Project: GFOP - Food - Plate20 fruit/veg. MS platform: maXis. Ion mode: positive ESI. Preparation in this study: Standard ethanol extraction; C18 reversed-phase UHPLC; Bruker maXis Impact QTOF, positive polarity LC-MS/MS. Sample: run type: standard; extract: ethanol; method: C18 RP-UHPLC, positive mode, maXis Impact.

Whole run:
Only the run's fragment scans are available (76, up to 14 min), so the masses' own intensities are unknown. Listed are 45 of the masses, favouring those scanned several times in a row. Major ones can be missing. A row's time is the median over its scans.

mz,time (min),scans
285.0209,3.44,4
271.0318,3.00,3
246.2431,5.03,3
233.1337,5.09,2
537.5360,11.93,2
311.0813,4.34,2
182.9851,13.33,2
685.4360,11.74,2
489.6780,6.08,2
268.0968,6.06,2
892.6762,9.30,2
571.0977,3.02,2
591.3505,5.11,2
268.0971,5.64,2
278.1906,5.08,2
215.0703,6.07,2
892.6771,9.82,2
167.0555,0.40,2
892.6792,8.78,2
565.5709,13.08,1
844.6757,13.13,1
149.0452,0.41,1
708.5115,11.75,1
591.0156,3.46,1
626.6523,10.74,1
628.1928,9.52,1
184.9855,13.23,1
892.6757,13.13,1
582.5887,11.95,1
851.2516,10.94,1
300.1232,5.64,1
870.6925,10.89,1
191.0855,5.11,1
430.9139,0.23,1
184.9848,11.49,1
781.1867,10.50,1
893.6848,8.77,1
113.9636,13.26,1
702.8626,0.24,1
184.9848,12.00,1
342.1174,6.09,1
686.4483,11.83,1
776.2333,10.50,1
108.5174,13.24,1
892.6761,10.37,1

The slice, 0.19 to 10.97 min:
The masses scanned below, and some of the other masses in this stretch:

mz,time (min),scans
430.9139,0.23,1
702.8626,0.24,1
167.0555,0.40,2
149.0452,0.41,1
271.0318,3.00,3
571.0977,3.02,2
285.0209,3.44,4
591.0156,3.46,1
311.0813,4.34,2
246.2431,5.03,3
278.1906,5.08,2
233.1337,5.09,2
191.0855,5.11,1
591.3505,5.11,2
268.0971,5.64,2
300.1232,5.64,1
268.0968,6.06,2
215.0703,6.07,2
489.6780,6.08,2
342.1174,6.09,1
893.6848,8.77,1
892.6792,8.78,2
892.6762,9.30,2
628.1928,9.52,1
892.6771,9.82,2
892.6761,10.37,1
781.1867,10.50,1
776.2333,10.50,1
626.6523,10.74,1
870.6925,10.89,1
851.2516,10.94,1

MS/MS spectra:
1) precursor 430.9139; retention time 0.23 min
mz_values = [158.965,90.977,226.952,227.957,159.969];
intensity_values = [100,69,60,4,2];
Likely salt cluster ion.

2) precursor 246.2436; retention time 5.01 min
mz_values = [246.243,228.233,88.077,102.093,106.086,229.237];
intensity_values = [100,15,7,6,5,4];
Composition C14H32NO2+; not identified further.
Annotated peaks:
m/z 246.243 C14H32NO2+ precursor
m/z 228.233 C14H30NO+ (H2O lost)

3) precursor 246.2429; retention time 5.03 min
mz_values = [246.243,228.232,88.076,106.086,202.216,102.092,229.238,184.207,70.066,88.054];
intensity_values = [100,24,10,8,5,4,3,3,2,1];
Composition C14H32NO2+; not identified further. Likely class: Fatty Acyls.
Annotated peaks:
m/z 246.243 C14H32NO2+ precursor
m/z 228.232 C14H30NO+ (H2O lost)
m/z 202.216 C12H28NO+ (C2H4O lost)
m/z 184.207 C12H26N+ (C2H6O2 lost)

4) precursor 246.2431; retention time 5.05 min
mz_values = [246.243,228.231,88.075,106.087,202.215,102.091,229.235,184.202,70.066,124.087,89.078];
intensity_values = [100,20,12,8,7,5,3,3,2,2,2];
Composition C14H32NO2+; not identified further. Likely class: Fatty Acyls.
Annotated peaks:
m/z 246.243 C14H32NO2+ precursor
m/z 228.231 C14H30NO+ (H2O lost)
m/z 202.215 C12H28NO+ (C2H4O lost)

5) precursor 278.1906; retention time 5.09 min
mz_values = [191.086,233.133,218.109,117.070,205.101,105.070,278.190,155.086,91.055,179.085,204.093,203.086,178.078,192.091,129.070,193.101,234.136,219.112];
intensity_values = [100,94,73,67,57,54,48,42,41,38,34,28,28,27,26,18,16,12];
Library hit: Amitriptyline; C20H23N; [M+H]+; c1cccc2c1C(=CCCN(C)C)c1ccccc1CC2. Class: Benzenoids / Dibenzocycloheptenes.
Annotated peaks:
m/z 278.190 C20H24N+ precursor
m/z 233.133 C18H17+ (C2H7N lost)
m/z 218.109 C17H14+•
m/z 205.101 C16H13+ (*C=C1c2ccccc2CCc2ccccc21)
m/z 204.093 C16H12+•
m/z 193.101 C15H13+ (C5H11N lost)
m/z 191.086 C15H11+ (C5H13N lost)
m/z 179.085 C14H11+ (C6H13N lost)
m/z 178.078 C14H10+•
m/z 155.086 C12H11+
m/z 129.070 C10H9+
m/z 117.070 C9H9+
m/z 105.070 C8H9+
m/z 91.055 C7H7+ benzyl/tropylium

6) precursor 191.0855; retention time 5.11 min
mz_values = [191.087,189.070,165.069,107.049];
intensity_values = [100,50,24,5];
Ion formula probably C15H11+.

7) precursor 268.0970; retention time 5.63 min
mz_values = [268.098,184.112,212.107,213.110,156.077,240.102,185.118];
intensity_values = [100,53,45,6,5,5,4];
Composition C16H14NO3+; not identified further. Likely class: Coumarins and derivatives.
Annotated peaks:
m/z 268.098 C16H14NO3+ precursor
m/z 240.102 C15H14NO2+ (CO lost)
m/z 212.107 C14H14NO+ (C2O2 lost)
m/z 184.112 C13H14N+ (C3O3 lost)

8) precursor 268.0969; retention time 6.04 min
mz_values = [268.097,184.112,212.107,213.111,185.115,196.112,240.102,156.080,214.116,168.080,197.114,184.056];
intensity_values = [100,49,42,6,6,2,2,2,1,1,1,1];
Composition C16H14NO3+; not identified further. Likely class: Coumarins and derivatives.
Annotated peaks:
m/z 268.097 C16H14NO3+ precursor
m/z 212.107 C14H14NO+ (C2O2 lost)
m/z 196.112 C14H14N+ (C2O3 lost)
m/z 184.112 C13H14N+ (C3O3 lost)

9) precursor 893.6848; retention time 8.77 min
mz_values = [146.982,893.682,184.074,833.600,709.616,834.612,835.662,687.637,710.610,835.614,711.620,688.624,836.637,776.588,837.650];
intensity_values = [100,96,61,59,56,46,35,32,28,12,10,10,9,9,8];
Likely the lipid PC 42:2 (C50H96NO8P, [M+Na]+). The selected precursor is its M+1 isotope peak.

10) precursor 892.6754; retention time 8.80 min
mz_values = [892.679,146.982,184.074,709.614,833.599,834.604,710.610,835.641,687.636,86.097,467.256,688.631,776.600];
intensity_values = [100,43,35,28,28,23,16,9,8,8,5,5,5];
[M+Na]+ of PC 42:2, C50H96NO8P.
Annotated peaks:
m/z 892.679 C50H96NNaO8P+ precursor
m/z 834.604 C46H86NNaO8P+ (C4H10 lost)
m/z 833.599 C47H87NaO8P+ (C3H9N lost)
m/z 146.982 C2H5NaO4P+
m/z 86.097 C5H12N+

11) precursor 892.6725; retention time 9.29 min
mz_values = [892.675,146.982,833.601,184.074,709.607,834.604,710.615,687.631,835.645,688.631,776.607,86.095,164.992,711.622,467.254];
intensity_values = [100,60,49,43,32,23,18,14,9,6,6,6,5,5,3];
[M+Na]+ of PC 42:2, C50H96NO8P.
Annotated peaks:
m/z 892.675 C50H96NNaO8P+ precursor
m/z 833.601 C47H87NaO8P+ (C3H9N lost)
m/z 710.615 C41H86NNaO4P+
m/z 164.992 C2H7NaO5P+
m/z 146.982 C2H5NaO4P+
m/z 86.095 C5H12N+

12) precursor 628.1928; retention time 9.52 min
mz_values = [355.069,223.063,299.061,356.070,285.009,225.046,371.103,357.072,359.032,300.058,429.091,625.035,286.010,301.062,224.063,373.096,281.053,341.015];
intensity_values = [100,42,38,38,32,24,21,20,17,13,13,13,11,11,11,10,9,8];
Likely siloxane background ion.

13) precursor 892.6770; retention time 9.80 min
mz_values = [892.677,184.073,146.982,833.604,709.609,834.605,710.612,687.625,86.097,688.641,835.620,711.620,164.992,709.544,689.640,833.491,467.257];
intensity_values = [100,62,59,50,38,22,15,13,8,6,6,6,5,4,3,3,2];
Composition C50H96NNaO8P+; not identified further. Likely class: Glycerophospholipids.
Annotated peaks:
m/z 892.677 C50H96NNaO8P+ precursor
m/z 835.620 C47H89NaO8P+ (C3H7N lost)
m/z 833.604 C47H87NaO8P+ (C3H9N lost)
m/z 164.992 C2H7NaO5P+
m/z 146.982 C2H5NaO4P+
m/z 86.097 C5H12N+

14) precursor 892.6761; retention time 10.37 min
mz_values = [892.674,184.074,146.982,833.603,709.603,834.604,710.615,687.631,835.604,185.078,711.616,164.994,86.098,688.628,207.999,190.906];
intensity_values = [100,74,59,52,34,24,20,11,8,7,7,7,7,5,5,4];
Composition C50H96NNaO8P+; not identified further. Likely class: Glycerophospholipids.
Annotated peaks:
m/z 892.674 C50H96NNaO8P+ precursor
m/z 835.604 C46H87NNaO8P+•
m/z 833.603 C47H87NaO8P+ (C3H9N lost)
m/z 710.615 C41H86NNaO4P+
m/z 146.982 C2H5NaO4P+

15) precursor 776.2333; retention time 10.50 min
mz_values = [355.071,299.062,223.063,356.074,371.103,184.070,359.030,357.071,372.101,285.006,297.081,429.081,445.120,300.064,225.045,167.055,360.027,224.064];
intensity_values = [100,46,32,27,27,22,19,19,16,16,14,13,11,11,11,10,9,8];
Likely siloxane background ion.

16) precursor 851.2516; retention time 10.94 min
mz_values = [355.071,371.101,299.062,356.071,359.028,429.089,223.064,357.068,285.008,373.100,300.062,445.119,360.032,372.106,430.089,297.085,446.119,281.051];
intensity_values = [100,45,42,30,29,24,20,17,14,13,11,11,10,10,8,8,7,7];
Likely siloxane background ion.

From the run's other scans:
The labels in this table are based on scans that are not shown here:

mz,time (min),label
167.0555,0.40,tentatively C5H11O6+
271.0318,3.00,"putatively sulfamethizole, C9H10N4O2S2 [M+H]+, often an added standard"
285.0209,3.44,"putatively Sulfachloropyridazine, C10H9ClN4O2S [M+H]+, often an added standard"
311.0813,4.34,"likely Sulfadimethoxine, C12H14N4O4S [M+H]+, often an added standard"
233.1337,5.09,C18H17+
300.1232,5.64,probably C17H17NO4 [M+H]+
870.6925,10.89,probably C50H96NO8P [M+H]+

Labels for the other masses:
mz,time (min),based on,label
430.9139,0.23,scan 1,probably a salt cluster ion
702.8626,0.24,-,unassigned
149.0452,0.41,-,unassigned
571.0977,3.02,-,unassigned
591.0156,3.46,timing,"probably [2M+Na]+ of the molecule that gives 285.0209 (putatively Sulfachloropyridazine), often an added standard"
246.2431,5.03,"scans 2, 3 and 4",C14H32NO2+
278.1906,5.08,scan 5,"putatively Amitriptyline, C20H23N [M+H]+"
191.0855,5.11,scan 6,tentatively C15H11+
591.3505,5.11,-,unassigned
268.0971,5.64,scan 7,C16H14NO3+
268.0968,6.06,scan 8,C16H14NO3+
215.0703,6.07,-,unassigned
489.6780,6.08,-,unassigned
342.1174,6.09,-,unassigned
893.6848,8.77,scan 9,perhaps an isotope peak of C50H96NNaO8P+
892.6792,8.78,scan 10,"PC 42:2, C50H96NO8P [M+Na]+"
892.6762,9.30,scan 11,"PC 42:2, C50H96NO8P [M+Na]+"
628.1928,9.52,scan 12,probably a siloxane background ion
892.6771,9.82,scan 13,C50H96NNaO8P+
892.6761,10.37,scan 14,C50H96NNaO8P+
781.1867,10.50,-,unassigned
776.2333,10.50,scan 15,probably a siloxane background ion
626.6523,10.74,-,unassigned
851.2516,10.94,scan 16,probably a siloxane background ion

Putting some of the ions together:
- At 3.44 min, 2 masses probably come from one molecule, putatively Sulfachloropyridazine (C10H9ClN4O2S), often an added standard: 285.0209 [M+H]+ and 591.0156 [2M+Na]+.